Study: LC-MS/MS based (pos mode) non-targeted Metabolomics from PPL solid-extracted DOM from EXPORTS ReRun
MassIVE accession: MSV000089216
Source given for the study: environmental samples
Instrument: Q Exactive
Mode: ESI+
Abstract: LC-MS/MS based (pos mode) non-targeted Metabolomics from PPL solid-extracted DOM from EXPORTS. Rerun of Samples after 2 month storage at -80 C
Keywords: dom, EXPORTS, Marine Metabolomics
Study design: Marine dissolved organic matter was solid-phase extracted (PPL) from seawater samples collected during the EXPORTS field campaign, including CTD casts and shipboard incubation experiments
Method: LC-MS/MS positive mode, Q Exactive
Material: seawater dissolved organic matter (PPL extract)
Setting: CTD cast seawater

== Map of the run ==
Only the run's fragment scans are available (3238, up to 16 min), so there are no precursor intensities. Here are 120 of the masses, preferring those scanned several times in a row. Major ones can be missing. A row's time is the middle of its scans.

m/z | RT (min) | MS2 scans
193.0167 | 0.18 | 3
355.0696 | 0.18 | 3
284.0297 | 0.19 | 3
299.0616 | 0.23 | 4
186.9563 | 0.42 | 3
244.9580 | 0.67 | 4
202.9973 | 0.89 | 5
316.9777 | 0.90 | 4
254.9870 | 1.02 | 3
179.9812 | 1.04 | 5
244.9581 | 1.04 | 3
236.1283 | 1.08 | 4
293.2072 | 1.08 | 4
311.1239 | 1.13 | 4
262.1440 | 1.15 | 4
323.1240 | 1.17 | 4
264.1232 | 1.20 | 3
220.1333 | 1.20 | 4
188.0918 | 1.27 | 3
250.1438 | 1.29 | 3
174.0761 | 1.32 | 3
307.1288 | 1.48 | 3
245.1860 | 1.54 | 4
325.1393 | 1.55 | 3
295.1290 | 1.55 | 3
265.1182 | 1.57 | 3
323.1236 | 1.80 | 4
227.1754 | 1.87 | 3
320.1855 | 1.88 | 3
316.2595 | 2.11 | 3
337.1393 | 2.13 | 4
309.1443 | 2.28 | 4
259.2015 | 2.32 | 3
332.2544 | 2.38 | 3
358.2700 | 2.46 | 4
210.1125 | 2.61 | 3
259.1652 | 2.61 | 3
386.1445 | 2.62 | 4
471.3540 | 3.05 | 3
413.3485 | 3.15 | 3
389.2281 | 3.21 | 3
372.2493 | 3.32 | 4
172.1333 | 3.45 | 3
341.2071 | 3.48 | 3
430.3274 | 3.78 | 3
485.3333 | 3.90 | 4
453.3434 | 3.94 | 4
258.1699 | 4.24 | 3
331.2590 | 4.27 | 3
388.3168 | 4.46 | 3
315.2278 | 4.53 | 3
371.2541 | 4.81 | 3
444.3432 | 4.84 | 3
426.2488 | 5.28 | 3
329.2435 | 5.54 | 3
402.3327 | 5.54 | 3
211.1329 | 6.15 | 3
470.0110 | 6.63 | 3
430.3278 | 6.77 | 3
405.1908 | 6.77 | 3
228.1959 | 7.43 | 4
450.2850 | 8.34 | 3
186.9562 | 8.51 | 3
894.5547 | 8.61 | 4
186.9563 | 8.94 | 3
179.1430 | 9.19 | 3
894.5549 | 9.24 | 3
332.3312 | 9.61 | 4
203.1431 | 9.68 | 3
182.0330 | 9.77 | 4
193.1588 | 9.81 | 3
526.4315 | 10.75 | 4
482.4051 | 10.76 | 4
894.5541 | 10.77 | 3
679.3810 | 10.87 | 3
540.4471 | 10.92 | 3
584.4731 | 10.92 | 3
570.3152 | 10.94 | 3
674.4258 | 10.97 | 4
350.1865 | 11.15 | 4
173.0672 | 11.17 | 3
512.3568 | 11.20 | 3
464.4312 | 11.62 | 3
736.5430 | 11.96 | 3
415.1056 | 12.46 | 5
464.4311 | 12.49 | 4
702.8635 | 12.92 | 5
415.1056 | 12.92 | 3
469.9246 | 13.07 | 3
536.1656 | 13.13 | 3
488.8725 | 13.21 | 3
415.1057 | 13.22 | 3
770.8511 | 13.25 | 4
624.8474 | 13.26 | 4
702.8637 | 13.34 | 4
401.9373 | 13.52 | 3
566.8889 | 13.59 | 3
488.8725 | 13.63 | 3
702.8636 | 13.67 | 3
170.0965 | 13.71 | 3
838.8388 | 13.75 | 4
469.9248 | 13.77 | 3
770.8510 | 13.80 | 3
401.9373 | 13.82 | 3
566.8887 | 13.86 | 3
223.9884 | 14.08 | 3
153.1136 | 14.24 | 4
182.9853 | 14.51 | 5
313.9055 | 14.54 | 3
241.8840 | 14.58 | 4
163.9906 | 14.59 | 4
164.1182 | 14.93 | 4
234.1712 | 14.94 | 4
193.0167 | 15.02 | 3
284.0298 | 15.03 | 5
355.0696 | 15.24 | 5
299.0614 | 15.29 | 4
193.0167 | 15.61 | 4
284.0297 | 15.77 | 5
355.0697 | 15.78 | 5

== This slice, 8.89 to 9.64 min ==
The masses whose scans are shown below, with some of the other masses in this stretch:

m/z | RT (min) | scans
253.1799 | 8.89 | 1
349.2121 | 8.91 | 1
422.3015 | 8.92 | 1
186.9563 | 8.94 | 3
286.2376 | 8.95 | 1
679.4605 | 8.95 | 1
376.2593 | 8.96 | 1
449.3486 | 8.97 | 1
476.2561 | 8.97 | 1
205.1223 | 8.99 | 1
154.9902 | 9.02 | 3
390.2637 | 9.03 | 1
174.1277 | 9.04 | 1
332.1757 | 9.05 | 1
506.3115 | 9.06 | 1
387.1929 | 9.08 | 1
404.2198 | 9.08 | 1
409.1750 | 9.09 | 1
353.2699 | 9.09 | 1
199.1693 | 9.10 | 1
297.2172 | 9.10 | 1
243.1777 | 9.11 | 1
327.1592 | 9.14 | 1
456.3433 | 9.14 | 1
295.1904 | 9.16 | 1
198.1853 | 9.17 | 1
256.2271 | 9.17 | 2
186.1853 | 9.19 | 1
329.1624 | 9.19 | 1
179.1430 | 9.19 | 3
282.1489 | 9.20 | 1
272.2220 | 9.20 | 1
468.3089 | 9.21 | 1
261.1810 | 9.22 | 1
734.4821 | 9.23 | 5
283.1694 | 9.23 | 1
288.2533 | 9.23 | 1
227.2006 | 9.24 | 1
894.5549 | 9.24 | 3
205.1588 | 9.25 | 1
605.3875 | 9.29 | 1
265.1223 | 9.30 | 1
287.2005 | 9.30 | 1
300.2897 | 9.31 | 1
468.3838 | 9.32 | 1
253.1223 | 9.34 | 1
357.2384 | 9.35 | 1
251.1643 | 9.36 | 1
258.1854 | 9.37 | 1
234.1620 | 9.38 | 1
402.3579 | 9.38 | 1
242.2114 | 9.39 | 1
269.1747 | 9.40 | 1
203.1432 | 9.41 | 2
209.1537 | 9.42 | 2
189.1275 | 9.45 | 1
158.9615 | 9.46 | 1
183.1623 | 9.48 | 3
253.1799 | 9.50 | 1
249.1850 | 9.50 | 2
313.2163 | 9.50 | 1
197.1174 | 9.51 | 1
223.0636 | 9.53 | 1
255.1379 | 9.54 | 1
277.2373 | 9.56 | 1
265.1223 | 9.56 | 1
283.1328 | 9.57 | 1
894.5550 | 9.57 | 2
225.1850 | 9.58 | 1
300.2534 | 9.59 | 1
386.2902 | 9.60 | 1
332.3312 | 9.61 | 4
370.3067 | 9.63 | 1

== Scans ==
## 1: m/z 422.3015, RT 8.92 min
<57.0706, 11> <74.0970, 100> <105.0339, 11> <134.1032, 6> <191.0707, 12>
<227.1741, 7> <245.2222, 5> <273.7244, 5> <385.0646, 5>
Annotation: Small ions: 74.0970 C4H12N+. Ranked ion formulas (unconfirmed): C23H40N3O4+, score 0.45.

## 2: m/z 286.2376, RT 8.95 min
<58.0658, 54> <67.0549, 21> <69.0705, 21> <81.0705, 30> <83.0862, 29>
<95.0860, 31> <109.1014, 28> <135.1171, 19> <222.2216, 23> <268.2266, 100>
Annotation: The ion is C16H32NO3+. Confidence 1.00.
Fragment ions: 58.0658 C3H8N+; 67.0549 C5H7+; 69.0705 C5H9+; 81.0705 C6H9+; 83.0862 C6H11+; 95.0860 C7H11+; 109.1014 C8H13+; 135.1171 C10H15+; 222.2216 C15H28N+ (loss of CH2O2 + H2O)

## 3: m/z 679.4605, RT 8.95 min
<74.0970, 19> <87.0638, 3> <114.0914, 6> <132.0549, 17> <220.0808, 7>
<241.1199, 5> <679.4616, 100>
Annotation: The ion is C33H68NaO12+. Another ion of the same compound would help confirm this.

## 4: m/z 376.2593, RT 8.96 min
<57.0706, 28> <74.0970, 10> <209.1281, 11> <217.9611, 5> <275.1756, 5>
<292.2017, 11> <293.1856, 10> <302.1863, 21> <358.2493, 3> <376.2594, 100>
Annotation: [M+H]+ of C21H33N3O3, probably CC(C)(C)C(=O)Nc1cc(NC(=O)C(C)(C)C)cc(NC(=O)C(C)(C)C)c1. Confidence 0.73. Likely class: Benzene and substituted derivatives.
Fragment ions: 57.0706 C4H9+ from *C(C)(C)C; 74.0970 C4H12N+; 209.1281 C11H17N2O2+; 275.1756 C16H23N2O2+ from *c1cc(NC(=O)C(C)(C)C)cc(NC(=O)C(C)(C)C)c1; 302.1863 C17H24N3O2+ (loss of C4H10O); 358.2493 C21H32N3O2+ (loss of H2O); 376.2594 C21H34N3O3+ (precursor)
Possible structures for C21H33N3O3 [M+H]+ (probability): CC(C)(C)C(=O)Nc1cc(NC(=O)C(C)(C)C)cc(NC(=O)C(C)(C)C)c1 0.73; something else 0.27

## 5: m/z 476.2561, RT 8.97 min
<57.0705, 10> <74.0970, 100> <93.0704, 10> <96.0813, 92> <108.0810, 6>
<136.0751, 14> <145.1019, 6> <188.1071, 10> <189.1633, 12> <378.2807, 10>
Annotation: Small ions: 145.1019 C11H13+, 108.0810 C7H10N+, 96.0813 C6H10N+, 93.0704 C7H9+, 74.0970 C4H12N+, 57.0705 C4H9+. Ranked ion formulas (unconfirmed): C26H39NO5P+, score 0.40.

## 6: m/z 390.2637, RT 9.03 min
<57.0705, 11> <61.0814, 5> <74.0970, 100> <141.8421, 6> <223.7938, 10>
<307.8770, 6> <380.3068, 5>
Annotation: Ion formula probably C23H36NO4+. Confidence 0.80.
Fragment ions: 57.0705 C4H9+; 74.0970 C4H12N+

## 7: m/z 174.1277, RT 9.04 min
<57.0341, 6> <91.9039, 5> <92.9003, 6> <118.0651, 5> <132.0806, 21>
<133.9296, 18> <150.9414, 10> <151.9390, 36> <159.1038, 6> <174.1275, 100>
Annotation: The ion is C12H16N+.

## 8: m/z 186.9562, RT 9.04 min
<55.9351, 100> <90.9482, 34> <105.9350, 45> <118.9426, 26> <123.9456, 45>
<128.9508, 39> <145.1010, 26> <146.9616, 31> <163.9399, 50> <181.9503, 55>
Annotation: Likely inorganic or metal-containing ion. Confidence 0.80.

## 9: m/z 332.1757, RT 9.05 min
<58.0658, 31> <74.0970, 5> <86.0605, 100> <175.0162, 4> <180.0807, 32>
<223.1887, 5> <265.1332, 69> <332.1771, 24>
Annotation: Small ions: 86.0605 C4H8NO+, 74.0970 C4H12N+, 58.0658 C3H8N+.

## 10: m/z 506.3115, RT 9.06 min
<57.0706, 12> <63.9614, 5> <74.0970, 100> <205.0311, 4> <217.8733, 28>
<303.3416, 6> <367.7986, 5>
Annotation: Ion formula probably C28H44NO7+. Another ion of the same compound would help confirm this. Confidence 0.82.
Fragment ions: 57.0706 C4H9+; 74.0970 C4H12N+

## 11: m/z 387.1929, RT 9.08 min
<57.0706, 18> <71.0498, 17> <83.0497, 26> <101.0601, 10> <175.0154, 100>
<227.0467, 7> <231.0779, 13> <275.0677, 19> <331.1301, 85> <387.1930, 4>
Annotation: Ion formula probably C21H27N2O5+. Confidence 0.75.
Fragment ions: 57.0706 C4H9+; 71.0498 C4H7O+; 83.0497 C5H7O+; 101.0601 C5H9O2+; 227.0467 C12H7N2O3+; 231.0779 C12H11N2O3+; 275.0677 C13H11N2O5+; 331.1301 C17H19N2O5+ (loss of C4H8); 387.1930 C21H27N2O5+ (precursor)

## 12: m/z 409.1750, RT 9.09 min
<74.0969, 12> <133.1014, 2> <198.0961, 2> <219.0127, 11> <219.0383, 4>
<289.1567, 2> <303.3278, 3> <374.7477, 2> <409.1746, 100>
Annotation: Ion formula probably C21H26N2NaO5+. Another ion of the same compound would help confirm this. Confidence 0.63.
Fragment ions: 74.0969 C4H12N+; 133.1014 C10H13+; 219.0383 C8H8N2NaO4+; 289.1567 C19H22NaO+; 409.1746 C21H26N2NaO5+ (precursor)

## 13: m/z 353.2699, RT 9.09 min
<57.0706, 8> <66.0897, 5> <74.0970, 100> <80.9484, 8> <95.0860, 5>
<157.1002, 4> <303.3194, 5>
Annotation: Small ions: 95.0860 C7H11+, 74.0970 C4H12N+. Ranked ion formulas (unconfirmed): C22H33N4+, score 0.30.

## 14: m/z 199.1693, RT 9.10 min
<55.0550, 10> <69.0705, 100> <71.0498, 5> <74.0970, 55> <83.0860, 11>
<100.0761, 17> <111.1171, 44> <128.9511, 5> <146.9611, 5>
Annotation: The ion is C12H23O2+. Confidence 0.98.
Fragment ions: 55.0550 C4H7+; 69.0705 C5H9+; 71.0498 C4H7O+; 83.0860 C6H11+; 111.1171 C8H15+ (loss of C4H8O2)
Possible structures (probability): CC(C)C(=O)OCC(C)(C)C(O)C(C)C as [M+H-H2O]+ 0.12; [(E)-6-methylhept-4-enyl] 2-methylpropanoate, CC(C)C=CCCCOC(=O)C(C)C as [M+H]+ 0.03; something else 0.85

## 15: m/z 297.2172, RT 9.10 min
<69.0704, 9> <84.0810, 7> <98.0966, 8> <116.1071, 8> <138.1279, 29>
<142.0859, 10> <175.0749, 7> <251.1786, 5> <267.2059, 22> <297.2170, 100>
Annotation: The ion is C16H29N2O3+. A better scan would help confirm this. Confidence 0.93.
Fragment ions: 69.0704 C5H9+; 84.0810 C5H10N+; 98.0966 C6H12N+; 116.1071 C6H14NO+; 138.1279 C9H16N+; 142.0859 C7H12NO2+; 297.2170 C16H29N2O3+ (precursor)

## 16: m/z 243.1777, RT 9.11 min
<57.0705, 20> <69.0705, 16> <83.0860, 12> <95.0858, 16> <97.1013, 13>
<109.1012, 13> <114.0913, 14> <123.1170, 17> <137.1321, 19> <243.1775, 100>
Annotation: Small ions: 123.1170 C9H15+, 109.1012 C8H13+, 97.1013 C7H13+, 95.0858 C7H11+, 83.0860 C6H11+, 69.0705 C5H9+, 57.0705 C4H9+.

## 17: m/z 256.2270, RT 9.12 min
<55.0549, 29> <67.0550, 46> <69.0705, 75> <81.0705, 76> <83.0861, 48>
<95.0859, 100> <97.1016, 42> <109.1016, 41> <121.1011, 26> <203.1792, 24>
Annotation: The ion is C15H30NO2+. Confidence 1.00.
Fragment ions: 55.0549 C4H7+; 67.0550 C5H7+; 69.0705 C5H9+; 81.0705 C6H9+; 83.0861 C6H11+; 95.0859 C7H11+; 97.1016 C7H13+; 109.1016 C8H13+; 121.1011 C9H13+; 203.1792 C15H23+ (loss of 2 H2O + NH3)

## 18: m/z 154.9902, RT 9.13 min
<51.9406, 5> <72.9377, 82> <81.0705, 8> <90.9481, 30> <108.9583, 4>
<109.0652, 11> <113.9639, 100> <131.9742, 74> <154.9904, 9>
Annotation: Likely inorganic or metal-containing ion. Confidence 0.80.

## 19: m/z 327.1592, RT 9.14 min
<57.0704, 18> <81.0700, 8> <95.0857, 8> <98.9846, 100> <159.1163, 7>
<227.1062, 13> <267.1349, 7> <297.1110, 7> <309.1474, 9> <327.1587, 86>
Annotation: Ion formula probably C20H23O4+. A better scan would help confirm this.

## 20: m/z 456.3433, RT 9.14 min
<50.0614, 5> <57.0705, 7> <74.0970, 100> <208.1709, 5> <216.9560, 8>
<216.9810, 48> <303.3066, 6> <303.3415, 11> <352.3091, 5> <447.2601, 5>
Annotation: Small ions: 74.0970 C4H12N+, 57.0705 C4H9+.

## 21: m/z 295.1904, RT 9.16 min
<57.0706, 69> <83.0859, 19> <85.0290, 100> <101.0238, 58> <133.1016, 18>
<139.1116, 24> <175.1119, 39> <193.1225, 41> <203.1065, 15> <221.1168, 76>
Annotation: The ion is C17H27O4+. Confidence 1.00.
Fragment ions: 57.0706 C4H9+; 83.0859 C6H11+; 85.0290 C4H5O2+; 101.0238 C4H5O3+; 133.1016 C10H13+; 139.1116 C9H15O+; 175.1119 C12H15O+; 193.1225 C12H17O2+

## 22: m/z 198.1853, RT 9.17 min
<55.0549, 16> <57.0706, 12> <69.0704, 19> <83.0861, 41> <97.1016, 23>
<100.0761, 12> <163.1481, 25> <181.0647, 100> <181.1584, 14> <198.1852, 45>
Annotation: The ion is C12H24NO+. Confidence 1.00.
Fragment ions: 55.0549 C4H7+; 57.0706 C4H9+; 69.0704 C5H9+; 83.0861 C6H11+; 97.1016 C7H13+; 100.0761 C5H10NO+ (loss of C7H14); 163.1481 C12H19+ (loss of H2O + NH3); 181.1584 C12H21O+ (loss of NH3); 198.1852 C12H24NO+ (precursor)

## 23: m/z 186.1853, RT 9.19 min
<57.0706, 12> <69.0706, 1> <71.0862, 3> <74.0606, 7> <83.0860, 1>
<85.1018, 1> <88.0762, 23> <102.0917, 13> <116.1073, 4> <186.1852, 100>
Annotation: Likely undecanamide, CCCCCCCCCCC(N)=O or a close isomer (C11H23NO, [M+H]+). Confidence 0.73. Likely class: Fatty Acyls.
Fragment ions: 57.0706 C4H9+; 69.0706 C5H9+; 71.0862 C5H11+; 74.0606 C3H8NO+; 83.0860 C6H11+; 85.1018 C6H13+; 88.0762 C4H10NO+ (loss of C7H14); 102.0917 C5H12NO+ (loss of C6H12); 116.1073 C6H14NO+ (loss of C5H10); 186.1852 C11H24NO+ (precursor)

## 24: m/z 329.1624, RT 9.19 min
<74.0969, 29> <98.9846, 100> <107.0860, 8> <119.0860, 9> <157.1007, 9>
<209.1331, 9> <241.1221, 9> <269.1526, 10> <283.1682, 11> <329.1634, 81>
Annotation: The ion is C20H22N2NaO+. Another ion of the same compound would help confirm this. Confidence 0.96.
Fragment ions: 74.0969 C4H12N+; 107.0860 C8H11+; 119.0860 C9H11+; 157.1007 C12H13+; 209.1331 C16H17+; 329.1634 C20H22N2NaO+ (precursor)

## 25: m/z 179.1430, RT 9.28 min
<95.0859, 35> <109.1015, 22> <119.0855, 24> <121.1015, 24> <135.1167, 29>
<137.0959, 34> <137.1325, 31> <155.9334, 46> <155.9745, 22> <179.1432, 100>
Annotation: C12H19O+; most likely C12H18O as [M+H]+. No structure assigned. Confidence 0.73.
Fragment ions: 95.0859 C7H11+ (loss of C5H8O); 109.1015 C8H13+ (loss of C4H6O); 119.0855 C9H11+ (loss of C3H8O); 121.1015 C9H13+ (loss of C3H6O); 135.1167 C10H15+ (loss of C2H4O); 137.0959 C9H13O+ (loss of C3H6); 137.1325 C10H17+ (loss of C2H2O); 179.1432 C12H19O+ (precursor)

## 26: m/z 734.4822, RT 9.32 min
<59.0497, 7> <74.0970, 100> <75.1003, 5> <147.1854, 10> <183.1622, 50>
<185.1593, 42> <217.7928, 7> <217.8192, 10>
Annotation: Small ions: 74.0970 C4H12N+, 59.0497 C3H7O+.

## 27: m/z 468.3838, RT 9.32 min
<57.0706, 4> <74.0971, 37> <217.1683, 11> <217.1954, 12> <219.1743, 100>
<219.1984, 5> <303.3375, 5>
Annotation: Ion formula probably C31H50NO2+. Confidence 0.65.
Fragment ions: 57.0706 C4H9+; 74.0971 C4H12N+; 217.1954 C16H25+; 219.1743 C15H23O+
Possible structures for C31H49NO2 [M+H]+ (probability): FA 15 (antioxidant), CN(Cc1cc(C(C)(C)C)c(O)c(C(C)(C)C)c1)Cc1cc(C(C)(C)C)c(O)c(C(C)(C)C)c1 0.16; CN(Cc1cc(C(C)(C)C)cc(C(C)(C)C)c1O)Cc1cc(C(C)(C)C)cc(C(C)(C)C)c1O 0.05; something else 0.79

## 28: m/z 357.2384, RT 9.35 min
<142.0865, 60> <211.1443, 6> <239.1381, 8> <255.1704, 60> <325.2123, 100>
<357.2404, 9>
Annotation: C18H33N2O5+; most likely C18H32N2O5 as [M+H]+. No structure assigned. Confidence 0.73.
Fragment ions: 142.0865 C7H12NO2+; 211.1443 C11H19N2O2+; 255.1704 C13H23N2O3+; 325.2123 C17H29N2O4+ (loss of CH4O); 357.2404 C18H33N2O5+ (precursor)

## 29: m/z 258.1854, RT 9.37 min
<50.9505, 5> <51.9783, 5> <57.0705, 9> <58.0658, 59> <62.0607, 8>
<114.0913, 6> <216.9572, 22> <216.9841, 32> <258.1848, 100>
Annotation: C17H24NO+; most likely C17H23NO as [M+H]+. No structure assigned. Confidence 0.81.
Fragment ions: 57.0705 C4H9+; 58.0658 C3H8N+; 62.0607 C2H8NO+; 114.0913 C6H12NO+; 258.1848 C17H24NO+ (precursor)
Possible structures (probability): Proheptazine, CCC(=O)OC1(c2ccccc2)CCCN(C)CC1C as [M+H-H2O]+ 0.13; Pirandamine, CN(C)CCC1(C)OCCC2=C1Cc1ccccc12 as [M+H]+ 0.04; something else 0.83

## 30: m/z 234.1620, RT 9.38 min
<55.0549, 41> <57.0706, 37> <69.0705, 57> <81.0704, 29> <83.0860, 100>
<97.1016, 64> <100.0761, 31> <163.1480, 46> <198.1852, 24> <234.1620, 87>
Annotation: Ion formula probably C12H25ClNO+. Confidence 0.54.
Fragment ions: 55.0549 C4H7+; 57.0706 C4H9+; 69.0705 C5H9+; 81.0704 C6H9+; 83.0860 C6H11+; 97.1016 C7H13+; 100.0761 C5H10NO+; 198.1852 C12H24NO+ (loss of HCl); 234.1620 C12H25ClNO+ (precursor)
Possible structures for C12H24ClNO [M+H]+ (probability): 12-chlorododecanamide, NC(=O)CCCCCCCCCCCCl 0.37; something else 0.63

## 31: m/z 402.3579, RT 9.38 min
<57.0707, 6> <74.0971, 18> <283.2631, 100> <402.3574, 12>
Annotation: The ion is C23H48NO4+. Confidence 0.99.
Fragment ions: 57.0707 C4H9+; 74.0971 C4H12N+; 283.2631 C18H35O2+; 402.3574 C23H48NO4+ (precursor)
Possible structures for C23H48NO4 [M]+ (probability): 2-hexadecanoyloxyethyl-bis(2-hydroxyethyl)-methylazanium, CCCCCCCCCCCCCCCC(=O)OCC[N+](C)(CCO)CCO 0.37; something else 0.63

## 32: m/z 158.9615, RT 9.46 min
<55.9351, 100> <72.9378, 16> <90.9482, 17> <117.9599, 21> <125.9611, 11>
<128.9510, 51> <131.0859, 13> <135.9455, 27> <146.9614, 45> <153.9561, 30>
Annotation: Likely salt cluster ion. Confidence 0.80.

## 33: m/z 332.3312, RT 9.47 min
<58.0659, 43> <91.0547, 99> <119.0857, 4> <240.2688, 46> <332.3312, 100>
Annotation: Likely Benzyl-dimethyl-tetradecylammonium, CCCCCCCCCCCCCC[N+](C)(C)Cc1ccccc1 or a close isomer (C23H42N, [M]+). Confidence 0.80. Likely class: Benzene and substituted derivatives.
Fragment ions: 58.0659 C3H8N+; 91.0547 C7H7+; 119.0857 C9H11+; 240.2688 C16H34N+ (loss of C7H8); 332.3312 C23H42N+ (precursor)

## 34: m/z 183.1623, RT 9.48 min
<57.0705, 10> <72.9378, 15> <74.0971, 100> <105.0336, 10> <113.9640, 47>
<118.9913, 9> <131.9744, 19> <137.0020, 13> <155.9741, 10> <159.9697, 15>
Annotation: Small ions: 74.0971 C4H12N+.

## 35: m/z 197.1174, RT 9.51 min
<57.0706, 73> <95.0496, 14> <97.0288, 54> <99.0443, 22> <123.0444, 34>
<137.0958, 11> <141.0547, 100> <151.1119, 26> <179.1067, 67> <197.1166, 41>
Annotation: C11H17O3+; most likely C11H16O3 as [M+H]+. No structure assigned. Confidence 0.80.
Fragment ions: 57.0706 C4H9+; 95.0496 C6H7O+; 97.0288 C5H5O2+; 99.0443 C5H7O2+ (loss of C6H10O); 123.0444 C7H7O2+ (loss of C4H10O); 137.0958 C9H13O+ (loss of C2H4O2); 141.0547 C7H9O3+ (loss of C4H8); 151.1119 C10H15O+ (loss of CH2O2); 179.1067 C11H15O2+ (loss of H2O); 197.1166 C11H17O3+ (precursor)

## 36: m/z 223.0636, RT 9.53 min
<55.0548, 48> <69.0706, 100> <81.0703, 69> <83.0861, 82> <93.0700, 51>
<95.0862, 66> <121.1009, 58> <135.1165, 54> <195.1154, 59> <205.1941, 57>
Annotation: Small ions: 95.0862 C7H11+, 93.0700 C7H9+, 83.0861 C6H11+, 81.0703 C6H9+, 69.0706 C5H9+, 55.0548 C4H7+.

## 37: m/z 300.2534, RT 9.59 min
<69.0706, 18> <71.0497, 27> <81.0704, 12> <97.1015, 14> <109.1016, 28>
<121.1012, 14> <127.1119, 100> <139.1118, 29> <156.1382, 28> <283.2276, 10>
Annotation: The ion is C17H34NO3+. Confidence 1.00.
Fragment ions: 69.0706 C5H9+; 71.0497 C4H7O+; 81.0704 C6H9+; 97.1015 C7H13+; 109.1016 C8H13+; 121.1012 C9H13+; 127.1119 C8H15O+; 139.1118 C9H15O+; 156.1382 C9H18NO+; 283.2276 C17H31O3+ (loss of NH3)

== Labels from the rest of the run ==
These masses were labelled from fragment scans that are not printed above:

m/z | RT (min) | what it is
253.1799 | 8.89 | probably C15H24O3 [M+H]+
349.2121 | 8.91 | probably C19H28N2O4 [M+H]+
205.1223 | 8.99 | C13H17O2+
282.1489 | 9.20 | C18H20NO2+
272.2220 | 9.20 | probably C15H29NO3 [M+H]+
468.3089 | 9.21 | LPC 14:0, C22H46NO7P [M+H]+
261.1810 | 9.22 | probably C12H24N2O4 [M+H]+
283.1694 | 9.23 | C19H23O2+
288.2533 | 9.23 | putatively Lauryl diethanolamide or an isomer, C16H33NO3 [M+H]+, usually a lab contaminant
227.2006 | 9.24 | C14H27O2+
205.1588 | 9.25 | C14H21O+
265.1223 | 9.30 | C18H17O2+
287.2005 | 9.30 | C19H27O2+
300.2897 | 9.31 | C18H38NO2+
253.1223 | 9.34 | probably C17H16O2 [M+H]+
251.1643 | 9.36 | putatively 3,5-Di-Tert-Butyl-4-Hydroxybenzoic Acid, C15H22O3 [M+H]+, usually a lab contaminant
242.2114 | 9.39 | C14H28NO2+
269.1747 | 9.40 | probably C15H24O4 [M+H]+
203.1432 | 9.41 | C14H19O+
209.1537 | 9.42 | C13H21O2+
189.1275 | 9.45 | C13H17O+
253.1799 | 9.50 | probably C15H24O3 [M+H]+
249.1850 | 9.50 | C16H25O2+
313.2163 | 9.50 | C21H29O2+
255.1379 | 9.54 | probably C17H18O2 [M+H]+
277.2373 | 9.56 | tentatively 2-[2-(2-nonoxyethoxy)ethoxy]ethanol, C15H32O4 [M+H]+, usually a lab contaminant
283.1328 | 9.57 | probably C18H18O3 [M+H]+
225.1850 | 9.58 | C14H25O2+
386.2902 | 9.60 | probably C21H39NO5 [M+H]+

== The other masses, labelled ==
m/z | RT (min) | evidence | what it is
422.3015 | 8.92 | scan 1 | no label
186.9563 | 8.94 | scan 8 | probably an inorganic or metal-containing ion
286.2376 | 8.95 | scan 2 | C16H32NO3+
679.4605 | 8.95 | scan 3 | probably C33H68NaO12+
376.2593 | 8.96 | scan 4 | likely CC(C)(C)C(=O)Nc1cc(NC(=O)C(C)(C)C)cc(NC(=O)C(C)(C)C)c1, C21H33N3O3 [M+H]+, usually a lab contaminant
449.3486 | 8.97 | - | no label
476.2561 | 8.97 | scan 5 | no label
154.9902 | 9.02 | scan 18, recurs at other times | probably an inorganic or metal-containing ion (perhaps background, or a peak's tail)
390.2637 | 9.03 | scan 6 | tentatively C23H36NO4+
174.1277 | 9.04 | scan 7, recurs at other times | probably C12H16N+ (perhaps background, or a peak's tail)
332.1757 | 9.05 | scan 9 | no label
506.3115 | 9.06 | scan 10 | tentatively C28H44NO7+
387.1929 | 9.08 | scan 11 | tentatively C21H27N2O5+
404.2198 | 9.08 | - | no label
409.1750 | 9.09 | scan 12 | tentatively C21H26N2NaO5+
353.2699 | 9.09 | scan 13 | no label
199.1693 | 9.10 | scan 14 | C12H23O2+
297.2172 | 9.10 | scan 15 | probably C16H29N2O3+
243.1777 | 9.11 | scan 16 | no label
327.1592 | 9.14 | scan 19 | tentatively C20H23O4+
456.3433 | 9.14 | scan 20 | no label
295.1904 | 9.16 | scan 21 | C17H27O4+
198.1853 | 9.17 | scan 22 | C12H24NO+
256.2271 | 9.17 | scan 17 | C15H30NO2+
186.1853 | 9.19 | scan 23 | likely undecanamide or an isomer, C11H23NO [M+H]+
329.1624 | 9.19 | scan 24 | probably C20H22N2NaO+
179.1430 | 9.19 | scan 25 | probably C12H18O [M+H]+
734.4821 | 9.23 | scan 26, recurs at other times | no label (perhaps background, or a peak's tail)
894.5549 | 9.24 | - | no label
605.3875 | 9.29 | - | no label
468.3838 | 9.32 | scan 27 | tentatively C31H50NO2+
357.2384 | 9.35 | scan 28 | probably C18H32N2O5 [M+H]+
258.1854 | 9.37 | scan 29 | probably C17H23NO [M+H]+
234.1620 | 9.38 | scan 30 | tentatively C12H25ClNO+
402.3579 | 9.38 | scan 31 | C23H48NO4+
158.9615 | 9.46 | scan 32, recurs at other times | probably a salt cluster ion (perhaps background, or a peak's tail)
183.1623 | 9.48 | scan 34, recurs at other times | no label (perhaps background, or a peak's tail)
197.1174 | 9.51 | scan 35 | probably C11H16O3 [M+H]+
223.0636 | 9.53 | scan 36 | no label
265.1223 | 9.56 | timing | probably [M+H-H2O]+ of the molecule that gives 283.1328 (C18H18O3)
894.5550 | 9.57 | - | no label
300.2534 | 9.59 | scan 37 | C17H34NO3+
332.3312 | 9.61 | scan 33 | likely Benzyl-dimethyl-tetradecylammonium or an isomer, C23H42N [M]+, usually a lab contaminant
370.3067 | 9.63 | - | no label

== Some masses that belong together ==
- At 9.57 min, 2 masses probably come from one molecule, C18H18O3: 283.1328 [M+H]+ and 265.1223 [M+H-H2O]+.